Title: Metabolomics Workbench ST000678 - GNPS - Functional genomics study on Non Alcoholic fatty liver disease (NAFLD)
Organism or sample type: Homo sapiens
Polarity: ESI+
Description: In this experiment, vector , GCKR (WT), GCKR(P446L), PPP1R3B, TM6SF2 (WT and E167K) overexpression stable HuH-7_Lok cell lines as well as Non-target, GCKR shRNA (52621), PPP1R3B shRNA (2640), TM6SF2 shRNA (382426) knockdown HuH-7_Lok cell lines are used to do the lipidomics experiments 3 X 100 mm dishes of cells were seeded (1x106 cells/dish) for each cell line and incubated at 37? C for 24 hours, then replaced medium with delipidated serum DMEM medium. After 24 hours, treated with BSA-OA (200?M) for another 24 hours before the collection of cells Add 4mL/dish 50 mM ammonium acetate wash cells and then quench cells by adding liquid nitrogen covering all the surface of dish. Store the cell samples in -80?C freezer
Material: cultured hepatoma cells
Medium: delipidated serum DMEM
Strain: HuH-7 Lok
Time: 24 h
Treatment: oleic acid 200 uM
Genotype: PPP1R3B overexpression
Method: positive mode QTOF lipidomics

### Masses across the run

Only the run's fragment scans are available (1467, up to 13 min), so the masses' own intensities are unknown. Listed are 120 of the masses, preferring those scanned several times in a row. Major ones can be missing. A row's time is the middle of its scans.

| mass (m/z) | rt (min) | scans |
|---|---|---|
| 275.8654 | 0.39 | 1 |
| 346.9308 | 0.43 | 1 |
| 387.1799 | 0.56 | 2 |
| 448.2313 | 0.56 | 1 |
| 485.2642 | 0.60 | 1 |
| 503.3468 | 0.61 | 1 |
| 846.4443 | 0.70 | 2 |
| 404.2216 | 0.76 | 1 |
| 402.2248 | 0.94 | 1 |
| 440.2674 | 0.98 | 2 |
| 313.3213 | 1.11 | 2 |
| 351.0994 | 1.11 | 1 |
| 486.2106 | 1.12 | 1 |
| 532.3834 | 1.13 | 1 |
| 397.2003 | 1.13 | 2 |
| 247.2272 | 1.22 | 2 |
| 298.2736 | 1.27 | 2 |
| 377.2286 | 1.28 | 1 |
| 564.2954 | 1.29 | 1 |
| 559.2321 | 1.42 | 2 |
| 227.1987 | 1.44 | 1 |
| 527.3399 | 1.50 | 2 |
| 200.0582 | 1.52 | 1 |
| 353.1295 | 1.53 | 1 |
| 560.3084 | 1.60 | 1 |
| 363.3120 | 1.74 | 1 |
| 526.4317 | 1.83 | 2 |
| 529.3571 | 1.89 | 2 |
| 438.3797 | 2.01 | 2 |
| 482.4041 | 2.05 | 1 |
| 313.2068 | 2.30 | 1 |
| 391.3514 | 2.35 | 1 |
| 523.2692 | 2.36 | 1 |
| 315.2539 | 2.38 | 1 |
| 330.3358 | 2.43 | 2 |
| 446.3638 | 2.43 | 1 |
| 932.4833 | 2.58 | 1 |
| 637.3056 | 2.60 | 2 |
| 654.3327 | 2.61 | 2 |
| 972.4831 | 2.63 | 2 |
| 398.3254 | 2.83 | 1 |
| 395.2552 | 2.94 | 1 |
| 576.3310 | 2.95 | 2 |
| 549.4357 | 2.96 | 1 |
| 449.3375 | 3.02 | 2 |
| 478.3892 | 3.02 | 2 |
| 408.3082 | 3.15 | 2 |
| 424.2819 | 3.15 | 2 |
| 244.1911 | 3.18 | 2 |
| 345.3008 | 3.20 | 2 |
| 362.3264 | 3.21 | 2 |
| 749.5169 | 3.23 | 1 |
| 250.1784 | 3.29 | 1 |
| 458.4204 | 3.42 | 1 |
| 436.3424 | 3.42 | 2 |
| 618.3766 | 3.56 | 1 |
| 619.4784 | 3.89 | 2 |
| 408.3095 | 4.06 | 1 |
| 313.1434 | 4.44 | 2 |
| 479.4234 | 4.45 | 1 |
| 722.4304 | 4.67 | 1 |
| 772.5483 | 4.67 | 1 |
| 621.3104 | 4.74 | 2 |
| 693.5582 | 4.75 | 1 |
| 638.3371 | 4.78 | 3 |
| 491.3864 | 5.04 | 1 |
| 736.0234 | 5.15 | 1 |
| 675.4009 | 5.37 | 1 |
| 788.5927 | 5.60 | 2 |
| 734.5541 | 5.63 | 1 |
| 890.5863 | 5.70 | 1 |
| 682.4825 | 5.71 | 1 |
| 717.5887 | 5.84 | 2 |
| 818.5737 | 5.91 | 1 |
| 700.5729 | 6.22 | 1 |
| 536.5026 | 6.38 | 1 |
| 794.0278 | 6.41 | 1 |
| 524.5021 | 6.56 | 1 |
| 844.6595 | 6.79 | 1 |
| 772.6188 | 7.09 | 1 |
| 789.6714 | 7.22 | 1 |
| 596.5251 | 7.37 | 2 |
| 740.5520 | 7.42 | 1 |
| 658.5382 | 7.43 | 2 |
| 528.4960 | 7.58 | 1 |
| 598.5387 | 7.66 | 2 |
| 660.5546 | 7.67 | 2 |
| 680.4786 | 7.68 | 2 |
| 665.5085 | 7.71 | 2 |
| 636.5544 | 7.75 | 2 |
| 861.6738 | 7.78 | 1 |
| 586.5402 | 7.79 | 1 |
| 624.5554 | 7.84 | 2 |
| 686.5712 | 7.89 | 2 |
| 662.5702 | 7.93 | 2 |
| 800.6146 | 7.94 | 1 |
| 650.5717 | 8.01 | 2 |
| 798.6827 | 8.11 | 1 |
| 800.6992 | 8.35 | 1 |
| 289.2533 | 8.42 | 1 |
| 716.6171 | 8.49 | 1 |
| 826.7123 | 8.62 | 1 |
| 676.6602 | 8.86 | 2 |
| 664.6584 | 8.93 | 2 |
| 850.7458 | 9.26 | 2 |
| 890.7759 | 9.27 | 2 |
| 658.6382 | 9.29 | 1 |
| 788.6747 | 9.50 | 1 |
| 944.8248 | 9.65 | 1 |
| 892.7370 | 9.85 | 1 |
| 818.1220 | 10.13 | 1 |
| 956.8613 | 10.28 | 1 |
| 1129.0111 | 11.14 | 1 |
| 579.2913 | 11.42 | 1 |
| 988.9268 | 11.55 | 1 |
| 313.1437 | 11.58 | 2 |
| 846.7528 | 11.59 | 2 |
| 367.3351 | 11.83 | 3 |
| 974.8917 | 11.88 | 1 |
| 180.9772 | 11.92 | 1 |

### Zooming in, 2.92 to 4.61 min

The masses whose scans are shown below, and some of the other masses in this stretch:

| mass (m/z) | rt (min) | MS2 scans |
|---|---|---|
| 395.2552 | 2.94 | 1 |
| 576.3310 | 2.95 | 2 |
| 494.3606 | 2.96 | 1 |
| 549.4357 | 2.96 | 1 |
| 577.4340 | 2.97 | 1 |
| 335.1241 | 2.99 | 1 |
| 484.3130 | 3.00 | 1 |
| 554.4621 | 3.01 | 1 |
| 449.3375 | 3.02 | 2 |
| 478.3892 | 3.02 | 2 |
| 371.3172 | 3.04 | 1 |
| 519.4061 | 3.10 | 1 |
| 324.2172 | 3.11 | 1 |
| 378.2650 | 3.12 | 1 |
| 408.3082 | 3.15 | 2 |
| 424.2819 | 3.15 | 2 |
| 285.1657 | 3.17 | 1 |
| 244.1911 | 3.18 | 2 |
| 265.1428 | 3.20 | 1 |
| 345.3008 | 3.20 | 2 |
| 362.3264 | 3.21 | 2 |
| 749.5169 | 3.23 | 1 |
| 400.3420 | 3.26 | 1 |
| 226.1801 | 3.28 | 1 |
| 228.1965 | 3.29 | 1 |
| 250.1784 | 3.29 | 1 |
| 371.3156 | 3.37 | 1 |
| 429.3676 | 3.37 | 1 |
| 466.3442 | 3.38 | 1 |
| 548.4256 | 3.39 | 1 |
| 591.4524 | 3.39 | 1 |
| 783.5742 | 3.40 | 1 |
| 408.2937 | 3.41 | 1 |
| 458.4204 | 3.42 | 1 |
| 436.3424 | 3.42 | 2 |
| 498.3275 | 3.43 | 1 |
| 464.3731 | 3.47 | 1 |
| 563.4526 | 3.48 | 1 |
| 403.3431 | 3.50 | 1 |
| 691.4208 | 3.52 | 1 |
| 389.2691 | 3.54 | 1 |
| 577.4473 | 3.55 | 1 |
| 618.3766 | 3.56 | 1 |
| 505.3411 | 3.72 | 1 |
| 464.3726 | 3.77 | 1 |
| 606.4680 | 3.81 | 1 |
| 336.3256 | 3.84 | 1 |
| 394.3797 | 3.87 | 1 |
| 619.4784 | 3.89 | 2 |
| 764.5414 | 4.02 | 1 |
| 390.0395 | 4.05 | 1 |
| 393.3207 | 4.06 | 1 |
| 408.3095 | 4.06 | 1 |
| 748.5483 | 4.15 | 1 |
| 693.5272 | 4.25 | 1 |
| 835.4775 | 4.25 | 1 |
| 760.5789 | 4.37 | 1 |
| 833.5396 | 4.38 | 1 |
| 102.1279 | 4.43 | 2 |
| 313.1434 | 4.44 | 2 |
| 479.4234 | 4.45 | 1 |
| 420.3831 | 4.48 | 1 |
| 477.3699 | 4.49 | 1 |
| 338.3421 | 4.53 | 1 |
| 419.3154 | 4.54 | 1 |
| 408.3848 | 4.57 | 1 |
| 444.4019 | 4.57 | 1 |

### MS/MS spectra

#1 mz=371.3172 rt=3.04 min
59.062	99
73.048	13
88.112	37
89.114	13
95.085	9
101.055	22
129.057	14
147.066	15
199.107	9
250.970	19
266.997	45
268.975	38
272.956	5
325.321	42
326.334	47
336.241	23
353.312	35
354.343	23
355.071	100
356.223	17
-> Ion formula probably C22H43O4+. This scan alone may not settle the call.

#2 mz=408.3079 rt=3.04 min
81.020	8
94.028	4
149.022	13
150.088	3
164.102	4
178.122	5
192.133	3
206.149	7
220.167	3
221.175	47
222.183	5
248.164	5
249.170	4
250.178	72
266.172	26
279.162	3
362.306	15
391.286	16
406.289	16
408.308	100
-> Ion formula probably C24H42NO4+. This scan alone may not settle the call.

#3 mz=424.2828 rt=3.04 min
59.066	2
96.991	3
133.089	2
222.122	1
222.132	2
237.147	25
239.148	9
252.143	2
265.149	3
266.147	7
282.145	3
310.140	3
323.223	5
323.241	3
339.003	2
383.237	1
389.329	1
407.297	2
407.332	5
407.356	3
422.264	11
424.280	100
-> Candidate ion formulas, none certain: C20H43NO6P+, score 0.31. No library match.

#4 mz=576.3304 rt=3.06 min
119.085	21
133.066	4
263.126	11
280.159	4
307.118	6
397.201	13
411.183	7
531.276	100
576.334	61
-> Mass differences fit C2H7N to 531.276. Low-mass fragments fit 119.085 C9H11+. Formula: undetermined. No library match.

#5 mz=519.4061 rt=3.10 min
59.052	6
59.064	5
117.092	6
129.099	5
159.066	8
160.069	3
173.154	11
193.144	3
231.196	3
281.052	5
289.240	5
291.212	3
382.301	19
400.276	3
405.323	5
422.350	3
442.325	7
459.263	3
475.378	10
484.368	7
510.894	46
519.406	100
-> Mass differences fit H2O + NH3 to 484.368. Low-mass fragments fit 117.092 C6H13O2+. Formula: undetermined. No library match.

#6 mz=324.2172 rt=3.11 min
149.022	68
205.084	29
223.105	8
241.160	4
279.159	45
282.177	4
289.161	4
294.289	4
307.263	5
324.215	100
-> Ion formula probably C18H30NO4+. The call may need more than this one scan.

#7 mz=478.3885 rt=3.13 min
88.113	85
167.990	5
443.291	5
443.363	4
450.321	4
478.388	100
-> Ion formula probably C29H52NO4+. This scan alone may not settle the call.

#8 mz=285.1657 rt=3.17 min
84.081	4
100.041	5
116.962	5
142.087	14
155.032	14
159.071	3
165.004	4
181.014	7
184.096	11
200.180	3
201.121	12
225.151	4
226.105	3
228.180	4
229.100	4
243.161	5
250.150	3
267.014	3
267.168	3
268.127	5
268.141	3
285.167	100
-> Mass differences fit NH3 to 268.141. Low-mass fragments fit 142.087 C7H12NO2+, 84.081 C5H10N+. Formula: undetermined. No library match.

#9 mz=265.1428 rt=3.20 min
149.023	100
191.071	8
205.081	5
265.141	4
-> Tentatively CCCCOC(=O)c1ccccc1C(=O)OCCC or a related isomer (C15H20O4, [M+H]+). Confidence 0.51. Class: Benzene and substituted derivatives.
Peak assignments:
265.141: precursor
191.071: C11H11O3+ (loss of C4H10O)
149.023: C8H5O3+
Possible structures for C15H20O4 [M+H]+ (probability):
CCCCOC(=O)c1ccccc1C(=O)OCCC 0.26
none of these 0.74

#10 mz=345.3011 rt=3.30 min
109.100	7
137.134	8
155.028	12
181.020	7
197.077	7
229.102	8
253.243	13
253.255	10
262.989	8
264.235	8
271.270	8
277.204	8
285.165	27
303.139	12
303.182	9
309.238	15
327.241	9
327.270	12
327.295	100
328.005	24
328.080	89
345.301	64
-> Ion formula probably C20H41O4+. This scan alone may not settle the call.

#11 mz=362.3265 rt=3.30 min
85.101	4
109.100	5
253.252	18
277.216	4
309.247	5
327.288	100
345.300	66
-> Probably MG 17:0, C20H40O4, as [M+NH4]+. Confidence 0.82.
Peak assignments:
345.300: C20H41O4+ (loss of NH3)
327.288: C20H39O3+ (loss of H2O + NH3)
253.252: C17H33O+
109.100: C8H13+
85.101: C6H13+

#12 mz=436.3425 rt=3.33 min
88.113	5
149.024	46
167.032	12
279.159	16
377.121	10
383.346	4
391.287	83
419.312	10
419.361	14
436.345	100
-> Mass differences fit C2H7N to 391.287. Low-mass fragments fit 88.113 C5H14N+. Formula: undetermined. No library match.

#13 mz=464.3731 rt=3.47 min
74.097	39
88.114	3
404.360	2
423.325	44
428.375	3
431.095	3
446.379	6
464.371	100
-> Ion formula probably C28H50NO4+. This scan alone may not settle the call.

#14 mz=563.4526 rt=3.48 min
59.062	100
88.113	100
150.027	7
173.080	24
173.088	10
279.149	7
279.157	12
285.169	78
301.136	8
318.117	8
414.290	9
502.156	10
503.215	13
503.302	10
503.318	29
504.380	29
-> Mass differences fit C3H9N to 504.380. Low-mass fragments fit 88.113 C5H14N+. Formula: undetermined. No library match.

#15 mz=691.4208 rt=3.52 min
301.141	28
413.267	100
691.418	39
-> Ion formula probably C40H60NaO8+. This scan alone may not settle the call. Confidence 0.87.

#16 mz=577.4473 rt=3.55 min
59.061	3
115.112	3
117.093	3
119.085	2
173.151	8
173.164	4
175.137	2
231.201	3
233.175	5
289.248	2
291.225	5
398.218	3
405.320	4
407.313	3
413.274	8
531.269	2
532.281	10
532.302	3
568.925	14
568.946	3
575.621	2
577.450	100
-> Low-mass fragments fit 119.085 C9H11+, 115.112 C7H15O+, 59.061 C2H7N2+. Formula: undetermined. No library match.

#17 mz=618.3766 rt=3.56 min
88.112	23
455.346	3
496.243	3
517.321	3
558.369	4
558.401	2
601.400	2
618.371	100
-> Low-mass fragments fit 88.112 C5H14N+. Candidate ion formulas, none certain: C31H57NO9P+, score 0.12. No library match.

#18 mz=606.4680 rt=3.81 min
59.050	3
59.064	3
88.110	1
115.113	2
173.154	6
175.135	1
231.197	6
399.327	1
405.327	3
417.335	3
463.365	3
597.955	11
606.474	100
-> Low-mass fragments fit 173.154 C10H21O2+, 59.050 C3H7O+. Formula: undetermined. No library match.

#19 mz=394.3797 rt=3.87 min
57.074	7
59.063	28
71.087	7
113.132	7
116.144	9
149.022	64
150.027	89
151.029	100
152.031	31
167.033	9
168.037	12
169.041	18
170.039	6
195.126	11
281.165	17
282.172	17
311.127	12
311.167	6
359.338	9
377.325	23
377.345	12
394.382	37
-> Low-mass fragments fit 116.144 C7H18N+, 113.132 C8H17+, 71.087 C5H11+. Formula: undetermined. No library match.

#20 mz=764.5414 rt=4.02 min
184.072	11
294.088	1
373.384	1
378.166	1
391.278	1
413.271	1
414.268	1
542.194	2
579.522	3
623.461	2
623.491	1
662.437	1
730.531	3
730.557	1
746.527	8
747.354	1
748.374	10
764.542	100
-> Ion formula probably C40H79NO10P+. Confidence 0.84.
Peak assignments:
764.542: precursor
746.527: C40H77NO9P+ (loss of H2O)
662.437: C34H65NO9P+
623.491: C37H67O7+
623.461: C33H68O8P+
378.166: C16H29NO7P+
373.384: C27H49+
294.088: C14H17NO4P+

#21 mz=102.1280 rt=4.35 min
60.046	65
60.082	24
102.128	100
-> Ion formula probably C6H16N+.

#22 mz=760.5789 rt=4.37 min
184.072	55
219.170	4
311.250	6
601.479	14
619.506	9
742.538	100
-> Ion formula probably C42H83NO8P+.

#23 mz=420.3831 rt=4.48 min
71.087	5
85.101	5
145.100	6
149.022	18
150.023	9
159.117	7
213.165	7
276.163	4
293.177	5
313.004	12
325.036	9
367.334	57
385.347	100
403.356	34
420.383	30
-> Tentatively CC(C)CCCC(C)C1CCC2C3CC4OC45CC(O)CCC5(C)C3CCC12C or a related isomer (C27H46O2, [M+NH4]+). Confidence 0.61.
Peak assignments:
420.383: precursor
403.356: C27H47O2+ (loss of NH3)
385.347: C27H45O+ (loss of H2O + NH3)
367.334: C27H43+ (loss of 2 H2O + NH3)
159.117: C12H15+
145.100: C11H13+
85.101: C6H13+

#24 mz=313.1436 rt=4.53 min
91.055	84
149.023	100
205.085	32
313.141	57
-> Likely Benzyl butyl phthalate, CCCCOC(=O)c1ccccc1C(=O)OCc1ccccc1 or a close isomer (C19H20O4, [M+H]+). Confidence 0.81.
Peak assignments:
313.141: precursor
205.085: C12H13O3+
149.023: C8H5O3+
91.055: C7H7+
Possible structures for C19H20O4 [M+H]+ (probability):
Benzyl butyl phthalate, CCCCOC(=O)c1ccccc1C(=O)OCc1ccccc1 0.45
none of these 0.55

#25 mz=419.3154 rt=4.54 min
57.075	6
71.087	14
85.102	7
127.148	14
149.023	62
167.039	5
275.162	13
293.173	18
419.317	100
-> Likely Diisononyl phthalate, CC(C)CCCCCCOC(=O)c1ccccc1C(=O)OCCCCCCC(C)C or a close isomer (C26H42O4, [M+H]+). Confidence 0.76.
Peak assignments:
419.317: precursor
293.173: C17H25O4+
275.162: C17H23O3+
149.023: C8H5O3+
127.148: C9H19+
85.102: C6H13+

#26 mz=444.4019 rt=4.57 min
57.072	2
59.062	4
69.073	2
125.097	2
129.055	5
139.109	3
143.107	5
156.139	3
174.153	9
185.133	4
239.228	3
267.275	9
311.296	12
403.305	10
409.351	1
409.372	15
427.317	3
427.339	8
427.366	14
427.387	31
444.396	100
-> Low-mass fragments fit 156.139 C9H18NO+, 129.055 C6H9O3+, 125.097 C8H13O+, 59.062 C2H7N2+. Formula: undetermined. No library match.

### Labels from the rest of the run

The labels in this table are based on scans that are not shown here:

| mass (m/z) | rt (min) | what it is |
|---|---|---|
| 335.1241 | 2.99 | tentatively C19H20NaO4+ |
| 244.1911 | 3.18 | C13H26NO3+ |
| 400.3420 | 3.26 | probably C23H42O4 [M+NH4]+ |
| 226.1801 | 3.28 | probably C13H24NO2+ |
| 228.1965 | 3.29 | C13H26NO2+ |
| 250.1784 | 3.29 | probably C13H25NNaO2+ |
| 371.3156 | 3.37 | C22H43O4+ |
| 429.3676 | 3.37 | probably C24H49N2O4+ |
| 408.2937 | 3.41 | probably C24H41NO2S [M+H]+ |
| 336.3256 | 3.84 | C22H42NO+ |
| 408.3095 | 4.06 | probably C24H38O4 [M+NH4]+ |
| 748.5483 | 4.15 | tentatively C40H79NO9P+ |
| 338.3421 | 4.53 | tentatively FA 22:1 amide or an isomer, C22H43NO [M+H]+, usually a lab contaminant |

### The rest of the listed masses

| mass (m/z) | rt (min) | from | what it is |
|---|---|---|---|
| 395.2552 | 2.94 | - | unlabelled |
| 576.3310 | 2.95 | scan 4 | unlabelled |
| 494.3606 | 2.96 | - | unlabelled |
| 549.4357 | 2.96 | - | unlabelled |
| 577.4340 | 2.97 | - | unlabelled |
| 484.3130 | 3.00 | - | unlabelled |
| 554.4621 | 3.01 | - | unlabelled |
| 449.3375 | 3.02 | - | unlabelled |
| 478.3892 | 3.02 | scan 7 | tentatively C29H52NO4+ |
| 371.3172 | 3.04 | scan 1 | tentatively C22H43O4+ |
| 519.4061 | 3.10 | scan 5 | unlabelled |
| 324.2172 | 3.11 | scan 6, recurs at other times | tentatively C18H30NO4+ (perhaps background, or a peak's tail) |
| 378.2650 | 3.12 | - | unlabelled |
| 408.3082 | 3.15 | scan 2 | tentatively C24H42NO4+ |
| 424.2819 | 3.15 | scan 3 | unlabelled |
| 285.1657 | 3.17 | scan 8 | unlabelled |
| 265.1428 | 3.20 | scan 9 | tentatively CCCCOC(=O)c1ccccc1C(=O)OCCC or an isomer, C15H20O4 [M+H]+, usually a lab contaminant |
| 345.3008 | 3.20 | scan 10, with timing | probably [M+H]+ of the molecule that gives 362.3264 (likely MG 17:0) |
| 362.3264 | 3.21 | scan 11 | likely MG 17:0, C20H40O4 [M+NH4]+ |
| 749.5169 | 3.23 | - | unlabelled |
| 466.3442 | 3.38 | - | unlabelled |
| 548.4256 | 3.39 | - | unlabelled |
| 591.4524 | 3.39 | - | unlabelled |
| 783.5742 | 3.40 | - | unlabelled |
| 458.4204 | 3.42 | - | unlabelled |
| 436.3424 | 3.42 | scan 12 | unlabelled |
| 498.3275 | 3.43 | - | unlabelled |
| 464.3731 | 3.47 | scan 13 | tentatively C28H50NO4+ |
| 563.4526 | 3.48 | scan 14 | unlabelled |
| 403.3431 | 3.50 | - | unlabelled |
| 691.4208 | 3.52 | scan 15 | tentatively C40H60NaO8+ |
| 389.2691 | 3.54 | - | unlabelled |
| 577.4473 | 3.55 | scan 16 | unlabelled |
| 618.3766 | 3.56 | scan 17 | unlabelled |
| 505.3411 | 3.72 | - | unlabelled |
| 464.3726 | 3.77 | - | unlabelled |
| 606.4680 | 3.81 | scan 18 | unlabelled |
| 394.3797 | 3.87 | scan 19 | unlabelled |
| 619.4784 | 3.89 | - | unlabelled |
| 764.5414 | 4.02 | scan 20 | tentatively C40H79NO10P+ |
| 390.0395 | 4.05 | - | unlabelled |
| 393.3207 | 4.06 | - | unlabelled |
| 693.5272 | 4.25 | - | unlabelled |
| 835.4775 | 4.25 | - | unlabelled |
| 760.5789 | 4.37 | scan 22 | tentatively C42H83NO8P+ |
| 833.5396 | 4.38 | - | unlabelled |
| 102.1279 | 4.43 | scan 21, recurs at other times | tentatively C6H16N+ (perhaps background, or a peak's tail) |
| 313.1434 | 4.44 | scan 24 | likely Benzyl butyl phthalate or an isomer, C19H20O4 [M+H]+, usually a lab contaminant |
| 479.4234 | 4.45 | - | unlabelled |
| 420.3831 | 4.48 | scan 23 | tentatively CC(C)CCCC(C)C1CCC2C3CC4OC45CC(O)CCC5(C)C3CCC12C or an isomer, C27H46O2 [M+NH4]+ |
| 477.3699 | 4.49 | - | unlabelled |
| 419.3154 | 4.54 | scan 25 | likely Diisononyl phthalate or an isomer, C26H42O4 [M+H]+, usually a lab contaminant |
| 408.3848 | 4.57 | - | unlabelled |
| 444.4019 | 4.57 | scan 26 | unlabelled |

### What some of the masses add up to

- At 3.21 min, 2 masses probably come from one molecule, likely MG 17:0 (C20H40O4): 362.3264 [M+NH4]+ and 345.3008 [M+H]+.